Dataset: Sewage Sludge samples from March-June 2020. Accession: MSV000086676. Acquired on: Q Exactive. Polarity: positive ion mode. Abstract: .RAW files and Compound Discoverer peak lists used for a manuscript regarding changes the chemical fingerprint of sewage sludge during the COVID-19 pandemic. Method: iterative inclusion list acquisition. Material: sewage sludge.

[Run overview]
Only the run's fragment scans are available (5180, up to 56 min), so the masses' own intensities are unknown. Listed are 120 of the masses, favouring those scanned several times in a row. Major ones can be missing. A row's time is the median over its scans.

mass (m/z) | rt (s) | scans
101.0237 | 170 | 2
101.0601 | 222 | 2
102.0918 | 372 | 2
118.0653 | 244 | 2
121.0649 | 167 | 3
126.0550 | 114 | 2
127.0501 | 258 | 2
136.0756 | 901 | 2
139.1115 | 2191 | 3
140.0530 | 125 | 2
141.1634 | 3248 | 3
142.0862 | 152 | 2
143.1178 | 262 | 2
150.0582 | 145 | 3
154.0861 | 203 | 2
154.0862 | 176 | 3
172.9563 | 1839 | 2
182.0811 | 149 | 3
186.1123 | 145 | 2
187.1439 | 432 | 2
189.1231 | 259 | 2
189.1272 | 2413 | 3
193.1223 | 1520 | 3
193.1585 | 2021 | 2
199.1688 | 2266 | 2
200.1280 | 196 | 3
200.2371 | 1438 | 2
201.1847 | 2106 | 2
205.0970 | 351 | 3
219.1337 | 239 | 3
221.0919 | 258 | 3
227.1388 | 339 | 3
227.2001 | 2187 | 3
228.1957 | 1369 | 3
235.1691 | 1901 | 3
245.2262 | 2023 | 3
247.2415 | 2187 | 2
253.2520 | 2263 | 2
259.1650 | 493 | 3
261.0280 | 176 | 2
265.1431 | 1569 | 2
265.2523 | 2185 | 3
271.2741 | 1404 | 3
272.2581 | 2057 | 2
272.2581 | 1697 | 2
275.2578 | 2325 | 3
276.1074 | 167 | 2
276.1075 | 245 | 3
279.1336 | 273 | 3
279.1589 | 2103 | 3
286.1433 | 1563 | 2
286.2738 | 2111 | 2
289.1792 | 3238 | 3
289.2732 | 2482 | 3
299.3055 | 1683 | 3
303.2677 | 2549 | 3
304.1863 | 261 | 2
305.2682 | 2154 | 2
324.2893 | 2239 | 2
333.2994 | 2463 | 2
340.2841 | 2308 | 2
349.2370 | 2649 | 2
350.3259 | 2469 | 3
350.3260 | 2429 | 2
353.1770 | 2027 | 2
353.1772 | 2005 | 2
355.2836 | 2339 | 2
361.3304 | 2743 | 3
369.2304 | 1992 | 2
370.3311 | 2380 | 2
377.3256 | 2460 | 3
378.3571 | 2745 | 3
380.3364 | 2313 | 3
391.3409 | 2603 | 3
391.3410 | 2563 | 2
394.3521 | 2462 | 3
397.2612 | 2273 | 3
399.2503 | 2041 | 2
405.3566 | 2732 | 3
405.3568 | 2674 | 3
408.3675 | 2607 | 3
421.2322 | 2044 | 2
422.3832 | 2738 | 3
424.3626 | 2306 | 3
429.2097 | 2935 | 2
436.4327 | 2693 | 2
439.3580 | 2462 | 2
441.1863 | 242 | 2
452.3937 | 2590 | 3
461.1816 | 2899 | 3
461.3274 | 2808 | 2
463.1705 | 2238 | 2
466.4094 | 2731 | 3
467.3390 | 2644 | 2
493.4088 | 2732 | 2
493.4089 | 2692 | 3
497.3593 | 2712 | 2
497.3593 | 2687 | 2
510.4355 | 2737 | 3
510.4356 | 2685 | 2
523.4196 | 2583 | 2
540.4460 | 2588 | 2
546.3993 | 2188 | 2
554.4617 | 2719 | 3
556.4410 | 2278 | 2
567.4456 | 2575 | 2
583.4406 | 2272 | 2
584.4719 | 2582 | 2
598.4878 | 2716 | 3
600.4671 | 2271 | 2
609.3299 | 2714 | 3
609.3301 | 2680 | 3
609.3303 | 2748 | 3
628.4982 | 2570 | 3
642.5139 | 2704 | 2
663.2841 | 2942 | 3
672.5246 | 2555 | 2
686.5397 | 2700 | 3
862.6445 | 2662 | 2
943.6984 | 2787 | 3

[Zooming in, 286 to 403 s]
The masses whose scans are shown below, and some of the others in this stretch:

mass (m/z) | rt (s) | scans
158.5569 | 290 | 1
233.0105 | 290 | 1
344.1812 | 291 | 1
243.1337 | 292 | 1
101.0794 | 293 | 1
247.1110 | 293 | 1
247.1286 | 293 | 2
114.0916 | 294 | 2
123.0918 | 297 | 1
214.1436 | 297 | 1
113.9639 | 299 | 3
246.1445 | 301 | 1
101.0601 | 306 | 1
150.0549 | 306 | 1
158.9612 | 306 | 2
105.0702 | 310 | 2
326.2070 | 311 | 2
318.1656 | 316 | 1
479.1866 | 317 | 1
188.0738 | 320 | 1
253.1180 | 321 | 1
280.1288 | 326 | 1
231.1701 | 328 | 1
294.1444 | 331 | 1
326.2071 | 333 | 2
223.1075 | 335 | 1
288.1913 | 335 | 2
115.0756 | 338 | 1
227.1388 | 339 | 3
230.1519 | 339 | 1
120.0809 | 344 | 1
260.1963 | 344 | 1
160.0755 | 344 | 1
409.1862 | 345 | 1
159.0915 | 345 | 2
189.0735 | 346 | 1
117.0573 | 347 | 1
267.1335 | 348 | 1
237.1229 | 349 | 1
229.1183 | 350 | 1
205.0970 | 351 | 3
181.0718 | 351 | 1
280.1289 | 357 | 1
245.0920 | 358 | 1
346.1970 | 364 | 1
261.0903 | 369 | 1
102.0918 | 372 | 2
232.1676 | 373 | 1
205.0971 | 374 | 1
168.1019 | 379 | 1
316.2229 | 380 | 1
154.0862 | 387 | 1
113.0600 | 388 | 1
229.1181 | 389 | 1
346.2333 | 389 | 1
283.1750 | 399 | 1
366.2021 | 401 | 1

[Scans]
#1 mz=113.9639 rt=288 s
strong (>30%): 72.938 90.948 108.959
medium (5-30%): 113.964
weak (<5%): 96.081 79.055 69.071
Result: Probably not a sample metabolite as such: iron adduct ion, FeC2H4NO+.

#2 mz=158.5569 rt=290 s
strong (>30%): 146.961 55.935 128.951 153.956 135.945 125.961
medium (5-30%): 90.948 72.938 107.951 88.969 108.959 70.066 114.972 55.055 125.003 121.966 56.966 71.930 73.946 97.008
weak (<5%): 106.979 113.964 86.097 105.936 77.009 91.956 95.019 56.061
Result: Reads as inorganic or metal-containing ion.

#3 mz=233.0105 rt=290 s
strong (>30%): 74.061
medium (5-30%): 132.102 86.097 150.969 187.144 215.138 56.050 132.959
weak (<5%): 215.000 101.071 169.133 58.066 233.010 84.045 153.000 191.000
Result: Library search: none. Formula: undetermined.

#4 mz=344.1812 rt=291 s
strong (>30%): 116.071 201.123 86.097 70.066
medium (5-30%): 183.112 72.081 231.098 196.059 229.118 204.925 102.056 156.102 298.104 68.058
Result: C15H26N3O6+; most likely C15H25N3O6 as [M+H]+. No structure assigned. Likely class: Polypeptides.
Annotated peaks: 70.066 C4H8N+ | 72.081 C4H10N+ | 86.097 C5H12N+ | 102.056 C4H8NO2+ | 116.071 C5H10NO2+ | 156.102 C8H14NO2+ | 183.112 C9H15N2O2+ | 201.123 C9H17N2O3+ | 231.098 C9H15N2O5+
Ranked candidates for C15H25N3O6 [M+H]+: Ile-Asp-Pro, CCC(C)C(N)C(=O)NC(CC(=O)O)C(=O)N1CCCC1C(=O)O 18% | Leu-Asp-Pro, CC(C)CC(N)C(=O)NC(CC(=O)O)C(=O)N1CCCC1C(=O)O 17% | something else 65%

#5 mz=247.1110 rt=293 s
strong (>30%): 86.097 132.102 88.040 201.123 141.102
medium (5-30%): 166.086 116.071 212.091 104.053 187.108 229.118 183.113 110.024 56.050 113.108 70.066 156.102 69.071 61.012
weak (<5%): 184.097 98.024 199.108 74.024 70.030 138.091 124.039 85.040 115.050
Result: [M+H]+ of C10H18N2O3S; a weak lead is Methionylproline, CSCCC(N)C(=O)N1CCCC1C(=O)O or something close to it. Likely class: Carboxylic acids and derivatives.
Annotated peaks: 56.050 C3H6N+ | 61.012 C2H5S+ | 69.071 C5H9+ | 70.066 C4H8N+ | 86.097 C5H12N+ | 88.040 C3H6NO2+ | 98.024 C4H4NO2+ | 104.053 C4H10NS+ | 110.024 C5H4NO2+ | 113.108 C6H13N2+ | 116.071 C5H10NO2+ | 132.102 C6H14NO2+ | 141.102 C7H13N2O+ | 156.102 C8H14NO2+ | 166.086 C9H12NO2+ | 183.113 C9H15N2O2+ | 184.097 C9H14NO3+ | 187.108 C8H15N2O3+ | 201.123 C9H17N2O3+

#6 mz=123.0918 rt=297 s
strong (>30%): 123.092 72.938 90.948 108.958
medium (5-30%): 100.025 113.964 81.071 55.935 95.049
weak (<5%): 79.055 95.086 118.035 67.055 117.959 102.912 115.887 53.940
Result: Tentative composition C7H11N2+. The call may need more than this one scan. Much of the strong signal is not assigned to this ion.

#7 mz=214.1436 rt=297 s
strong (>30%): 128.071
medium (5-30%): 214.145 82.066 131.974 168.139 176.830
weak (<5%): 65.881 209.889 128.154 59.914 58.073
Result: C11H20NO3+; most likely C11H19NO3 as [M+H]+. No structure assigned. Likely class: Carboxylic acids and derivatives.
Annotated peaks: 82.066 C5H8N+ | 128.071 C6H10NO2+ | 168.139 C10H18NO+ | 214.145 precursor
Ranked candidates for C11H19NO3 [M+H]+: CCCC(=O)CC1CCCC(C(=O)O)N1 (in silico) 12% | something else 88%

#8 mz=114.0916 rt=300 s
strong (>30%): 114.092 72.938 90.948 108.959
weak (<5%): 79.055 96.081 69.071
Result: Tentative composition C6H12NO+. Much of the strong signal is not assigned to this ion.

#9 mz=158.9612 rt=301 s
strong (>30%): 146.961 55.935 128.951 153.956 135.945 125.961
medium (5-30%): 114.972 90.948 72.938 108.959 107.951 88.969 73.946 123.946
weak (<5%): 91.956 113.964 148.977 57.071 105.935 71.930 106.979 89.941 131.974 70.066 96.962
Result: Reads as inorganic or metal-containing ion.

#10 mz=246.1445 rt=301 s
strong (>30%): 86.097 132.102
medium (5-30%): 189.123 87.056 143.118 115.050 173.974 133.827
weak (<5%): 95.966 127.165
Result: [M+H]+ of C10H19N3O4; a weak lead is Gly-Gly-Leu, CC(C)CC(NC(=O)CNC(=O)CN)C(=O)O or something close to it. Likely class: Carboxylic acids and derivatives.
Annotated peaks: 86.097 C5H12N+ | 87.056 C3H7N2O+ | 115.050 C4H7N2O2+ | 132.102 C6H14NO2+ | 143.118 C7H15N2O+ | 189.123 C8H17N2O3+

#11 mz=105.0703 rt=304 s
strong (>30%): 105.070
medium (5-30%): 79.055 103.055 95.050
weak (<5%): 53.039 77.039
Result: Composition C8H9+; not identified further.

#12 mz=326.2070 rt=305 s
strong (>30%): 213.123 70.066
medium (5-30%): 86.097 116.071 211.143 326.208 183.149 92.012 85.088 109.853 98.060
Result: [M+H]+ of C16H27N3O4; a weak lead is Ile-Pro-Pro, CCC(C)C(N)C(=O)N1CCCC1C(=O)N1CCCC1C(=O)O or something close to it. Likely class: Polypeptides.
Annotated peaks: 70.066 C4H8N+ | 86.097 C5H12N+ | 98.060 C5H8NO+ | 116.071 C5H10NO2+ | 183.149 C10H19N2O+ | 213.123 C10H17N2O3+ | 326.208 precursor

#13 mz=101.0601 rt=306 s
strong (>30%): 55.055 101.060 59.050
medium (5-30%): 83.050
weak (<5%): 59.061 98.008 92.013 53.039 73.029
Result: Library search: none. Formula: undetermined. Mass differences fit H2O to 83.050, C2H2O to 59.050, CH2O2 to 55.055. Fragments with one fitting formula: 83.050 C5H7O+.

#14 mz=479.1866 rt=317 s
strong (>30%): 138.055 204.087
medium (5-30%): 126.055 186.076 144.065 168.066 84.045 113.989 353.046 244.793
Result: Likely (NAG)(NAM)-None, CC(=O)NC1C(OC2C(CO)OC(O)C(NC(C)=O)C2OC(C)C(=O)O)OC(CO)C(O)C1O or a close isomer (C19H32N2O13, [M+H-H2O]+). Likely class: Organooxygen compounds.
Annotated peaks: 84.045 C4H6NO+ | 126.055 C6H8NO2+ | 138.055 C7H8NO2+ | 144.065 C6H10NO3+ | 168.066 C8H10NO3+ | 186.076 C8H12NO4+ | 204.087 C8H14NO5+ | 353.046 C10H13N2O12+
Ranked candidates: (NAG)(NAM)-None, CC(=O)NC1C(OC2C(CO)OC(O)C(NC(C)=O)C2OC(C)C(=O)O)OC(CO)C(O)C1O as [M+H-H2O]+ 48% | (NAG)(anNAM)-None, CC(=O)NC1C(OC2C3COC(O3)C(NC(C)=O)C2OC(C)C(=O)O)OC(CO)C(O)C1O as [M+H]+ 7% | beta-MurNAc-(1->4)-GlcpNAc, CC(=O)NC1C(O)OC(CO)C(OC2OC(CO)C(O)C(OC(C)C(=O)O)C2NC(C)=O)C1O as [M+H-H2O]+ 7% | CC(=O)NC1C(OC(=O)C(C)OC2C(O)C(CO)OC(O)C2NC(C)=O)OC(CO)C(O)C1O as [M+H-H2O]+ 3% | something else 35%

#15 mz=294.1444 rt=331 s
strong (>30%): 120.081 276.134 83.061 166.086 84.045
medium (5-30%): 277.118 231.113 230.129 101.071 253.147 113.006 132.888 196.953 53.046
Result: [M+H]+ of C14H19N3O4; a weak lead is Gln-Phe, NC(=O)CCC(N)C(=O)NC(Cc1ccccc1)C(=O)O or something close to it. Likely class: Carboxylic acids and derivatives.
Annotated peaks: 83.061 C4H7N2+ | 84.045 C4H6NO+ | 101.071 C4H9N2O+ | 120.081 C8H10N+ | 166.086 C9H12NO2+ | 230.129 C13H16N3O+ | 231.113 C13H15N2O2+ | 276.134 C14H18N3O3+

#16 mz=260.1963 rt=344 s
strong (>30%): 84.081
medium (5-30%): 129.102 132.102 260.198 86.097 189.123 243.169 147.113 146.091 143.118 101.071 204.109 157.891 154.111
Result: Likely H-Lys-Leu-OH, CC(C)CC(NC(=O)C(N)CCCCN)C(=O)O or a close isomer (C12H25N3O3, [M+H]+). Likely class: Carboxylic acids and derivatives.
Annotated peaks: 84.081 C5H10N+ | 86.097 C5H12N+ | 101.071 C4H9N2O+ | 129.102 C6H13N2O+ | 132.102 C6H14NO2+ | 143.118 C7H15N2O+ | 147.113 C6H15N2O2+ | 260.198 precursor
Ranked candidates for C12H25N3O3 [M+H]+: H-Lys-Leu-OH, CC(C)CC(NC(=O)C(N)CCCCN)C(=O)O 15% | Lysyl-Isoleucine, CCC(C)C(NC(=O)C(N)CCCCN)C(=O)O 5% | something else 80%

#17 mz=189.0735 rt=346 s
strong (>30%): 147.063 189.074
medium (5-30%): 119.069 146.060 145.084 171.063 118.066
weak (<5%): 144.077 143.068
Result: Reads as siloxane background ion.

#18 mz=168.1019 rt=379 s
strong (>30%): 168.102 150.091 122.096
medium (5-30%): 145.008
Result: C9H14NO2+; most likely C9H13NO2 as [M+H]+. No structure assigned.
Annotated peaks: 122.096 C8H12N+ | 150.091 C9H12NO+ | 168.102 precursor
Ranked candidates for C9H13NO2 [M+H]+: 3-(dimethylamino)-5-ethenyl-5-hydroxycyclopent-2-en-1-one, C=CC1(O)CC(N(C)C)=CC1=O 7% | CC1=CC(C2CCCN2)OC1=O 6% | O=C1CCC2=C1NCCCC2O (in silico) 3% | something else 84%

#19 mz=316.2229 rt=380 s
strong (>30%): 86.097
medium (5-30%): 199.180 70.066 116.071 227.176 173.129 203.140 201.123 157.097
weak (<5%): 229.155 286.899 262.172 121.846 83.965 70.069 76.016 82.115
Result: C15H30N3O4+; most likely C15H29N3O4 as [M+H]+. No structure assigned.
Annotated peaks: 70.066 C4H8N+ | 86.097 C5H12N+ | 116.071 C5H10NO2+ | 157.097 C7H13N2O2+ | 173.129 C8H17N2O2+ | 203.140 C9H19N2O3+ | 227.176 C12H23N2O2+ | 229.155 C11H21N2O3+

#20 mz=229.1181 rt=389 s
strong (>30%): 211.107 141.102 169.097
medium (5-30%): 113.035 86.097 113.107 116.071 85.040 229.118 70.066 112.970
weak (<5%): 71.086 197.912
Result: C10H17N2O4+; most likely C10H16N2O4 as [M+H]+. No structure assigned. Likely class: Carboxylic acids and derivatives.
Annotated peaks: 70.066 C4H8N+ | 71.086 C5H11+ | 85.040 C3H5N2O+ | 86.097 C5H12N+ | 113.035 C4H5N2O2+ | 113.107 C6H13N2+ | 116.071 C5H10NO2+ | 141.102 C7H13N2O+ | 169.097 C8H13N2O2+ | 211.107 C10H15N2O3+ | 229.118 precursor
Ranked candidates for C10H16N2O4 [M+H]+: CC(C)CC1NC(=O)C(CC(=O)O)NC1=O 17% | 2-(5-butan-2-yl-3,6-dioxopiperazin-2-yl)acetic acid, CCC(C)C1NC(=O)C(CC(=O)O)NC1=O (in silico) 4% | something else 79%

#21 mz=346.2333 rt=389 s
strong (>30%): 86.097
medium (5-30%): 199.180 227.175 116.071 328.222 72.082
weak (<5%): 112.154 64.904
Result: C16H32N3O5+; most likely C16H31N3O5 as [M+H]+. No structure assigned. Likely class: Polypeptides.
Annotated peaks: 72.082 C4H10N+ | 86.097 C5H12N+ | 116.071 C5H10NO2+ | 199.180 C11H23N2O+

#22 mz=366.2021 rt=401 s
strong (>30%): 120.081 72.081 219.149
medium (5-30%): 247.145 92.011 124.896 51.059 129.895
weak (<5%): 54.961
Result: C18H28N3O5+; most likely C18H27N3O5 as [M+H]+. No structure assigned. Likely class: Polypeptides.
Annotated peaks: 72.081 C4H10N+ | 120.081 C8H10N+ | 219.149 C13H19N2O+ | 247.145 C14H19N2O2+
Ranked candidates for C18H27N3O5 [M+H]+: Phe-Val-Thr, CC(C)C(NC(=O)C(N)Cc1ccccc1)C(=O)NC(C(=O)O)C(C)O 21% | Val-Phe-Thr, CC(C)C(N)C(=O)NC(Cc1ccccc1)C(=O)NC(C(=O)O)C(C)O 6% | something else 73%

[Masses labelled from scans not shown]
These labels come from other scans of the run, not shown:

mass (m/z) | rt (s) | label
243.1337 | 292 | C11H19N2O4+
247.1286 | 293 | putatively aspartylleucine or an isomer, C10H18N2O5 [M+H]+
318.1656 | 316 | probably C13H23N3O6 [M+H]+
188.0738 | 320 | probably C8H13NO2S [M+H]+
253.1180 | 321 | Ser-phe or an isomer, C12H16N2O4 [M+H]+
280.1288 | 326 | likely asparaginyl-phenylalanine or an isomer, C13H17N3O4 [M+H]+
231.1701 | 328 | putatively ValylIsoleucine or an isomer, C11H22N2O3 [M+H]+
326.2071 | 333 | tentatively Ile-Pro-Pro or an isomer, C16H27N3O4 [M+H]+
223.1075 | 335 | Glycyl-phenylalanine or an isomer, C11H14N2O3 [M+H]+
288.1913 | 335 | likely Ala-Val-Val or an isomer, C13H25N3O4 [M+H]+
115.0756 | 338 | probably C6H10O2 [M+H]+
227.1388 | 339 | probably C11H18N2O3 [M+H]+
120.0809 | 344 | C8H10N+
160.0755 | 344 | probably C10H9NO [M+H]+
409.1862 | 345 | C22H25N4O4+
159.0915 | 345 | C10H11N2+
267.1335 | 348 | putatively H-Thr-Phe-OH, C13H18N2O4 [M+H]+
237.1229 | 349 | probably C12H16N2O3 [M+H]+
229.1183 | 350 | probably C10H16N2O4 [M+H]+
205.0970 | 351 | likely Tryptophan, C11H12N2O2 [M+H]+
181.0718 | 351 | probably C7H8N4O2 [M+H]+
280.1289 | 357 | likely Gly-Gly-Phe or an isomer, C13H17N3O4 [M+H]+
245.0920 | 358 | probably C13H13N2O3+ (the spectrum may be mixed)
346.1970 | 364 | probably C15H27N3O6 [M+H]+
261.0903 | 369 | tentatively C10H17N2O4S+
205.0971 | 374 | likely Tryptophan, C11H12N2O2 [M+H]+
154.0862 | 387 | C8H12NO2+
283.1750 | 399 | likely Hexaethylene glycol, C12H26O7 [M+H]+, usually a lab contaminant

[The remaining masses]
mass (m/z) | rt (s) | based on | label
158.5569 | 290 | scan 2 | probably an inorganic or metal-containing ion
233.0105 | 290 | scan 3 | no label
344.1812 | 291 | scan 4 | probably C15H25N3O6 [M+H]+
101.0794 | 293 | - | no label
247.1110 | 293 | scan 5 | tentatively Methionylproline or an isomer, C10H18N2O3S [M+H]+
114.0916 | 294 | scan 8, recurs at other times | tentatively C6H12NO+ (the spectrum may be mixed) (perhaps background, or a peak's tail)
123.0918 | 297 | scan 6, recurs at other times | tentatively C7H11N2+ (the spectrum may be mixed) (perhaps background, or a peak's tail)
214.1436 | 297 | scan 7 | probably C11H19NO3 [M+H]+
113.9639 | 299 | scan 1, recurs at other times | probably an iron adduct ion (perhaps background, or a peak's tail)
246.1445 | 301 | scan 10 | tentatively Gly-Gly-Leu or an isomer, C10H19N3O4 [M+H]+
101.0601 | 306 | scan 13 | no label
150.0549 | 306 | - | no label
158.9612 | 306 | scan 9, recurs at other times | probably an inorganic or metal-containing ion (perhaps background, or a peak's tail)
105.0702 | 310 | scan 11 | probably C8H9+
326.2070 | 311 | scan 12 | tentatively Ile-Pro-Pro or an isomer, C16H27N3O4 [M+H]+
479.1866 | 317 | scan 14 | likely (NAG)(NAM)-None or an isomer, C19H32N2O13 [M+H-H2O]+
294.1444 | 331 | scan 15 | tentatively Gln-Phe or an isomer, C14H19N3O4 [M+H]+
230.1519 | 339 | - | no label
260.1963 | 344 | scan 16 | likely H-Lys-Leu-OH or an isomer, C12H25N3O3 [M+H]+
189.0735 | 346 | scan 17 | probably a siloxane background ion
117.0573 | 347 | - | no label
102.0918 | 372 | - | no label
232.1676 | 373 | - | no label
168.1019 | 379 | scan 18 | probably C9H13NO2 [M+H]+
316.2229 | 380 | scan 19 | probably C15H29N3O4 [M+H]+
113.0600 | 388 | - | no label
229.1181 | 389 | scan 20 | probably C10H16N2O4 [M+H]+
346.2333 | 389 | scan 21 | probably C16H31N3O5 [M+H]+
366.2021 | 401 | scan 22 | probably C18H27N3O5 [M+H]+